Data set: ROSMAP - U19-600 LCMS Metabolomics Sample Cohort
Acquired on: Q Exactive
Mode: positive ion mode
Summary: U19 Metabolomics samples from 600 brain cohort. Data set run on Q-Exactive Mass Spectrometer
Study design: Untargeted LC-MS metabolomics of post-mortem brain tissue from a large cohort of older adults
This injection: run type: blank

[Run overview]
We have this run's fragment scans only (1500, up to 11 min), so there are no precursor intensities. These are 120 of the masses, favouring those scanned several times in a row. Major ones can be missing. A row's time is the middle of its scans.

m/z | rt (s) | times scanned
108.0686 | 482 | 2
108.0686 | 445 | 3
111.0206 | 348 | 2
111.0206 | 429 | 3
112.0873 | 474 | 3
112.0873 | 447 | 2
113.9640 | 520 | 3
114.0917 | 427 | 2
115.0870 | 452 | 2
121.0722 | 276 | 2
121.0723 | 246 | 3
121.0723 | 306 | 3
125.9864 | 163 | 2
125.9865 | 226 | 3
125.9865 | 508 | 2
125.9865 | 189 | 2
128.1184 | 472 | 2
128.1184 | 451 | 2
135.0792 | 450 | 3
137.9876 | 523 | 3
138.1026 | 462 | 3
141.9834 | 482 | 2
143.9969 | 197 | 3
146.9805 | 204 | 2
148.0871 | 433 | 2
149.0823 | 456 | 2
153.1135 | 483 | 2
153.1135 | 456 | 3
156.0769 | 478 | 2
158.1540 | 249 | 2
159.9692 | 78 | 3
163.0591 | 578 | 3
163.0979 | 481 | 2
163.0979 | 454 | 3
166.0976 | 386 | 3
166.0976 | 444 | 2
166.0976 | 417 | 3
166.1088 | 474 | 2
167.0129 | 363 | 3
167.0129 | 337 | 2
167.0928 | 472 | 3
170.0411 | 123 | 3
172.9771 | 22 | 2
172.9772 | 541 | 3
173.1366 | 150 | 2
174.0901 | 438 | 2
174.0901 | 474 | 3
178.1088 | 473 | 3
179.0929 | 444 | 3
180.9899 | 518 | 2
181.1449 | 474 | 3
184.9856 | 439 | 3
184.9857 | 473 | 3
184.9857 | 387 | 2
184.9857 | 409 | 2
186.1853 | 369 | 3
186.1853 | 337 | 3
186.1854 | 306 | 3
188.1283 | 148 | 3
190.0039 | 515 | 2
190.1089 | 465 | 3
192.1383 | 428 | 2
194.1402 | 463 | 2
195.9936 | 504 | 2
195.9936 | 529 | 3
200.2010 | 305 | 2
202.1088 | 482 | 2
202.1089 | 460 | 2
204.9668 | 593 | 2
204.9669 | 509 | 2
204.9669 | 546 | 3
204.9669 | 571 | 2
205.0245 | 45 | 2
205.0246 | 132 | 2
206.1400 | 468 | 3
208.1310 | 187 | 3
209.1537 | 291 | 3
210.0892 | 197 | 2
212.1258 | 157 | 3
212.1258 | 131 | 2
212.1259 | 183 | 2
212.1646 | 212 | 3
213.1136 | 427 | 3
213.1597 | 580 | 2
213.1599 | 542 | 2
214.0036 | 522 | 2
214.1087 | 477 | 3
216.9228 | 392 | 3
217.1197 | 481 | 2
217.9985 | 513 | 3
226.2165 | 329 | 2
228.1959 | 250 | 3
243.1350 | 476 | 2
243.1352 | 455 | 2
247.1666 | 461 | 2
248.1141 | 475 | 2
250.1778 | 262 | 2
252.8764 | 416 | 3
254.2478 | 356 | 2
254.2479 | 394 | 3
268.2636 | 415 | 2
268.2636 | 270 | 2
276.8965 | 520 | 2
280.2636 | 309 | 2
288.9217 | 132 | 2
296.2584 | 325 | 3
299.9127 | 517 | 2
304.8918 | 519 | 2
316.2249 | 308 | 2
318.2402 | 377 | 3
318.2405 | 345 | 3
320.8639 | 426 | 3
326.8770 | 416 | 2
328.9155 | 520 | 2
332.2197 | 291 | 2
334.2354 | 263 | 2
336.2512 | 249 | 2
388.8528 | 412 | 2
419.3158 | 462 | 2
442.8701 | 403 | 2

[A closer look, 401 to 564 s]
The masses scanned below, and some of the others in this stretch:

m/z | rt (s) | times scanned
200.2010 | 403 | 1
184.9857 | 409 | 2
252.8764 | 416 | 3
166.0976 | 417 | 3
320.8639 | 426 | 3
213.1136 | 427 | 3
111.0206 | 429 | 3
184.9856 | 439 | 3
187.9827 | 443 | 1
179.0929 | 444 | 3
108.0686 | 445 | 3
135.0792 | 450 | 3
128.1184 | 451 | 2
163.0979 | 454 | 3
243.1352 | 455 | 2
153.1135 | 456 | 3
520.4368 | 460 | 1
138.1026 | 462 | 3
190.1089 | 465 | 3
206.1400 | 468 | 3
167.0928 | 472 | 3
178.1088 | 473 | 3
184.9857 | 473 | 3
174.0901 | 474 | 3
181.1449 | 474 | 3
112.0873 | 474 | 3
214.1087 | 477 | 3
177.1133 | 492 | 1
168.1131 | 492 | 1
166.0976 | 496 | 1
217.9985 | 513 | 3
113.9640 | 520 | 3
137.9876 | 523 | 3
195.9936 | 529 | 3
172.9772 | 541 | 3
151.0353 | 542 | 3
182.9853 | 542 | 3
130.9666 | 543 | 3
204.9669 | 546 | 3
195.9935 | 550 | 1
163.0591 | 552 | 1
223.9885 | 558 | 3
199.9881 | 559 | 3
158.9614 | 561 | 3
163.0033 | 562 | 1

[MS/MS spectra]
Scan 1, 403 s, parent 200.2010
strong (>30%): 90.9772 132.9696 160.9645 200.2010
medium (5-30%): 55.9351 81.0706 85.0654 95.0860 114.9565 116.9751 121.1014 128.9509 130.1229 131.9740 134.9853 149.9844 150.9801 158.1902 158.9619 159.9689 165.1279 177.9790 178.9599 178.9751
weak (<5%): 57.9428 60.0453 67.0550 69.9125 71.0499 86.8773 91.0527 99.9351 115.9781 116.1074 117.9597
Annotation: Tentative composition C12H26NO+. Some main peaks are unassigned, so the spectrum may be mixed.

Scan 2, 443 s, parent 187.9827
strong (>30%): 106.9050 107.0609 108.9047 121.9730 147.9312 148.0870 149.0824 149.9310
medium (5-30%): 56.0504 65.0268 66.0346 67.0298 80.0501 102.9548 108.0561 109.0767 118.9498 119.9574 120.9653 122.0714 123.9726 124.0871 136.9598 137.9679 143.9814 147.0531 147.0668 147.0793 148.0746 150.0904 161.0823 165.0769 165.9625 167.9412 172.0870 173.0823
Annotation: Reads as inorganic or metal-containing ion.

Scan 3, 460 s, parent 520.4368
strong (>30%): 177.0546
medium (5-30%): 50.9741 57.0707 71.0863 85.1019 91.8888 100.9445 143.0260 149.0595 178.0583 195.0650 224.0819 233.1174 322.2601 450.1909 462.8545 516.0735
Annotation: Ion C32H58NO4+, likely [M+NH4]+ of C32H54O4; structure open. A better scan would help confirm this.
Fragment ions: m/z 57.0707 C4H9+; m/z 71.0863 C5H11+; m/z 85.1019 C6H13+; m/z 149.0595 C9H9O2+; m/z 177.0546 C10H9O3+; m/z 195.0650 C10H11O4+; m/z 233.1174 C14H17O3+

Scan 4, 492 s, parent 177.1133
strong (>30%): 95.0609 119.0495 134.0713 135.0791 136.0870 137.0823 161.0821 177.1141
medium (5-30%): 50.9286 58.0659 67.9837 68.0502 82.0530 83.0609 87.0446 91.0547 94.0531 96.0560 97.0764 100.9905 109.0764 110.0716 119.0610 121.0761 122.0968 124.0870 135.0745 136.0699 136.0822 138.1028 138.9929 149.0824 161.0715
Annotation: Tentative composition C9H13N4+.
Fragment ions: m/z 58.0659 C3H8N+ (C6H5N3 lost); m/z 68.0502 C4H6N+ (C5H7N3 lost); m/z 83.0609 C4H7N2+ (C5H6N2 lost); m/z 91.0547 C7H7+ (C2H6N4 lost); m/z 94.0531 C5H6N2+•; m/z 95.0609 C5H7N2+ (C4H6N2 lost); m/z 96.0560 C4H6N3+ (C5H7N lost); m/z 97.0764 C5H9N2+ (C4H4N2 lost); m/z 109.0764 C6H9N2+ (C3H4N2 lost); m/z 110.0716 C5H8N3+ (C4H5N lost); m/z 119.0610 C7H7N2+ (C2H6N2 lost); m/z 121.0761 C7H9N2+ (C2H4N2 lost); m/z 122.0968 C8H12N+ (CHN3 lost); m/z 124.0870 C6H10N3+ (C3H3N lost); m/z 134.0713 C7H8N3+ (C2H5N lost); m/z 135.0791 C7H9N3+•; m/z 136.0870 C7H10N3+ (C2H3N lost); m/z 137.0823 C6H9N4+ (C3H4 lost); m/z 138.1028 C7H12N3+ (C2HN lost); m/z 149.0824 C7H9N4+ (C2H4 lost); m/z 161.0821 C8H9N4+ (CH4 lost); m/z 177.1141 C9H13N4+ precursor

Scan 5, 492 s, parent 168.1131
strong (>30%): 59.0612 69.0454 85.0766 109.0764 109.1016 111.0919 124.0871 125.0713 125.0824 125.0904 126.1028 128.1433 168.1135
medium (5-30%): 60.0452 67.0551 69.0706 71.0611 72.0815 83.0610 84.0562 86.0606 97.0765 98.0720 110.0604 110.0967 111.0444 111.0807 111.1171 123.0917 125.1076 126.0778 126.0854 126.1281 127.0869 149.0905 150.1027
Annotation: Ion C8H14N3O+, likely [M+H]+ of C8H13N3O; structure open.
Fragment ions: m/z 59.0612 C2H7N2+ (C6H7NO lost); m/z 60.0452 C2H6NO+ (C6H8N2 lost); m/z 67.0551 C5H7+ (C3H7N3O lost); m/z 69.0454 C3H5N2+ (C5H9NO lost); m/z 69.0706 C5H9+ (C3H5N3O lost); m/z 71.0611 C3H7N2+ (C5H7NO lost); m/z 72.0815 C4H10N+ (C4H4N2O lost); m/z 83.0610 C4H7N2+ (C4H7NO lost); m/z 84.0562 C3H6N3+ (C5H8O lost); m/z 85.0766 C4H9N2+ (C4H5NO lost); m/z 86.0606 C4H8NO+ (C4H6N2 lost); m/z 97.0765 C5H9N2+ (C3H5NO lost); m/z 98.0720 C4H8N3+ (C4H6O lost); m/z 109.0764 C6H9N2+ (C2H5NO lost); m/z 110.0604 C6H8NO+ (C2H6N2 lost); m/z 110.0967 C7H12N+ (CH2N2O lost); m/z 111.0807 C7H11O+ (CH3N3 lost); m/z 111.0919 C6H11N2+ (C2H3NO lost); m/z 123.0917 C7H11N2+ (CH3NO lost); m/z 124.0871 C6H10N3+ (C2H4O lost); m/z 125.0713 C6H9N2O+ (C2H5N lost); m/z 125.1076 C7H13N2+ (HNCO lost); m/z 126.1028 C6H12N3+ (C2H2O lost); m/z 127.0869 C6H11N2O+ (C2H3N lost); m/z 150.1027 C8H12N3+ (H2O lost); m/z 168.1135 C8H14N3O+ precursor

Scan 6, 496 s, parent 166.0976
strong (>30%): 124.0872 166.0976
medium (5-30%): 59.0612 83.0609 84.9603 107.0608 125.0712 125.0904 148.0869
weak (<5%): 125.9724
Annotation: Ion C8H12N3O+, likely [M+H]+ of C8H11N3O; structure open.
Chance of each structure for C8H11N3O [M+H]+: N-(2,5-dimethylpyrimidin-4-yl)acetamide, CC(=O)Nc1nc(C)ncc1C (in silico), p=0.09; CC(=O)Nc1cnc(C)nc1C (in silico), p=0.04; CC(=O)Nc1nc(C)cnc1C (in silico), p=0.04; other, p=0.83
Fragment ions: m/z 59.0612 C2H7N2+ (C6H5NO lost); m/z 83.0609 C4H7N2+ (C4H5NO lost); m/z 107.0608 C6H7N2+ (C2H5NO lost); m/z 124.0872 C6H10N3+ (C2H2O lost); m/z 125.0712 C6H9N2O+ (C2H3N lost); m/z 148.0869 C8H10N3+ (H2O lost); m/z 166.0976 C8H12N3O+ precursor

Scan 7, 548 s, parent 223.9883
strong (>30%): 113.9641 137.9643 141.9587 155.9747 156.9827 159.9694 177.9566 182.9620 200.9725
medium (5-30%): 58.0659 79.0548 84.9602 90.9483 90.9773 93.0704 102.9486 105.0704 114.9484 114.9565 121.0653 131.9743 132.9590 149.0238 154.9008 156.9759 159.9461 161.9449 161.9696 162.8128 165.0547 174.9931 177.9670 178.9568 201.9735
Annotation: Reads as inorganic or metal-containing ion.

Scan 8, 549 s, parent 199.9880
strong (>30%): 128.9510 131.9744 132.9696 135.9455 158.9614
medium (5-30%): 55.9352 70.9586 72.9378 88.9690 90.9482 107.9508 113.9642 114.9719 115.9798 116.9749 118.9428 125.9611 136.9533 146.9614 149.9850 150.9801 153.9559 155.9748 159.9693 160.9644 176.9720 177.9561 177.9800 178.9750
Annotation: Reads as inorganic or metal-containing ion.

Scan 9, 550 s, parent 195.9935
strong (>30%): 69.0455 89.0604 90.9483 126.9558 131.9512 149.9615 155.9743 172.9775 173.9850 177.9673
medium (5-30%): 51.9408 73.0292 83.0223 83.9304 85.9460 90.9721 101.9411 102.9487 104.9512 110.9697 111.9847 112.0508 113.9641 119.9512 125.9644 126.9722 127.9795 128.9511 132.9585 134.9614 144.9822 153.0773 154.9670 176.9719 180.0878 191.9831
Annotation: Reads as inorganic or metal-containing ion.

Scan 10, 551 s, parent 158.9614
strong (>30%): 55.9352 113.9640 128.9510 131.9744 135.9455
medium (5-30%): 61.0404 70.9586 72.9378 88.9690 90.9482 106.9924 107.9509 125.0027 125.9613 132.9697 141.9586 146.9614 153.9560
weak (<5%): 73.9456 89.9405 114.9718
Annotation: Reads as salt cluster ion.

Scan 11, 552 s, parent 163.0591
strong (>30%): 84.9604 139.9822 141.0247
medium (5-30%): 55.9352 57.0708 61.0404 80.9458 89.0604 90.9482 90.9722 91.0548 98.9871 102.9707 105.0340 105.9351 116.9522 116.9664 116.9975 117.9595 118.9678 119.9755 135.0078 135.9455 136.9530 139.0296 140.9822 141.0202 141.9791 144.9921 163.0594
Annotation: Low-mass fragments fit 91.0548 C7H7+, 89.0604 C4H9O2+. No formula scored well. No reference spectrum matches.

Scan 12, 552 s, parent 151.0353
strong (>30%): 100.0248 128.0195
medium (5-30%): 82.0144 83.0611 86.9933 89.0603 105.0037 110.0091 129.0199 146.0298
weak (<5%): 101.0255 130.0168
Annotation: Reads as magnesium adduct ion (MgC5H7N2O2+).

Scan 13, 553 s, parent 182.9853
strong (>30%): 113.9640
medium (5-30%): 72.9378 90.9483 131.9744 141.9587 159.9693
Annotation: Reads as inorganic or metal-containing ion.

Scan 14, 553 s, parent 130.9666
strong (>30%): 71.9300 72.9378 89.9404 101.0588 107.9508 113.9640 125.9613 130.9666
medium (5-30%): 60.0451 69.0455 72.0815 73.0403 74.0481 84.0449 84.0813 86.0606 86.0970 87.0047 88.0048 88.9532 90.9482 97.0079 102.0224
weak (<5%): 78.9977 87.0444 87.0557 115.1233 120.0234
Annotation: Reads as iron adduct ion (FeC2H5NO2+).

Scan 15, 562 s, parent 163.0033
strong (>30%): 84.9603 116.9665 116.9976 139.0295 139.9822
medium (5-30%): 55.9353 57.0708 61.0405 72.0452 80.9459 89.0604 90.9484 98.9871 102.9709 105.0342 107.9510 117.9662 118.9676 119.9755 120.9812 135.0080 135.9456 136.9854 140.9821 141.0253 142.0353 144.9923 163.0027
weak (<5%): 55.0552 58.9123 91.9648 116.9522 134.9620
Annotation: Reads as inorganic or metal-containing ion.

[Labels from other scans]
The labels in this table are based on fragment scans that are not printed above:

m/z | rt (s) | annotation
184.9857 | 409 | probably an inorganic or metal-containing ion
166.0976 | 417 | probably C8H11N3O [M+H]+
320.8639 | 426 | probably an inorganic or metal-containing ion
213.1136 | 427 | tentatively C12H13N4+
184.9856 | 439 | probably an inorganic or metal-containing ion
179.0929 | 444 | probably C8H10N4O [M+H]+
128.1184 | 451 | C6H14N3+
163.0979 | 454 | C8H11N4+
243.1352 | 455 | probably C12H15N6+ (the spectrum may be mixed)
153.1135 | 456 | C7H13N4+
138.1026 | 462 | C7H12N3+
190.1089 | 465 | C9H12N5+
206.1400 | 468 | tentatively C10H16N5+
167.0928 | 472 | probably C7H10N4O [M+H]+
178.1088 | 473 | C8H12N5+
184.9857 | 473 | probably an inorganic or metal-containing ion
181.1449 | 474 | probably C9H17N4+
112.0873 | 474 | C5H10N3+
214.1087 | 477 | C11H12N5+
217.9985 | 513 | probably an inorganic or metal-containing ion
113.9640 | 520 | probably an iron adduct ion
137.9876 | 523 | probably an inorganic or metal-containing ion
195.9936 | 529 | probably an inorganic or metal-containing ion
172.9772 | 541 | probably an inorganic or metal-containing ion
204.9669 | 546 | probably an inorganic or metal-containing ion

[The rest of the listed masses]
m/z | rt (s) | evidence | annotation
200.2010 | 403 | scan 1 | tentatively C12H26NO+ (the spectrum may be mixed)
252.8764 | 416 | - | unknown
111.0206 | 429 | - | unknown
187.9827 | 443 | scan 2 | probably an inorganic or metal-containing ion
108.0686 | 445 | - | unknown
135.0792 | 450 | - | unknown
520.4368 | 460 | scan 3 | probably C32H54O4 [M+NH4]+
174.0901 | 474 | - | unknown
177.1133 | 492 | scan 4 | tentatively C9H13N4+
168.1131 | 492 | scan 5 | probably C8H13N3O [M+H]+
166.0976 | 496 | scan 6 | probably C8H11N3O [M+H]+
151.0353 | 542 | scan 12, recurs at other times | probably a magnesium adduct ion (perhaps background, or a peak's tail)
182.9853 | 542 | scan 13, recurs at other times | probably an inorganic or metal-containing ion (perhaps background, or a peak's tail)
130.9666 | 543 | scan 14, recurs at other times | probably an iron adduct ion (perhaps background, or a peak's tail)
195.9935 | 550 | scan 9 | probably an inorganic or metal-containing ion
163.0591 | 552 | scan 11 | unknown
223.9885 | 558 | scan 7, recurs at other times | probably an inorganic or metal-containing ion (perhaps background, or a peak's tail)
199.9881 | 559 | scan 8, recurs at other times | probably an inorganic or metal-containing ion (perhaps background, or a peak's tail)
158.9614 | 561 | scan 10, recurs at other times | probably a salt cluster ion (perhaps background, or a peak's tail)
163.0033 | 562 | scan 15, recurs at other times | probably an inorganic or metal-containing ion (perhaps background, or a peak's tail)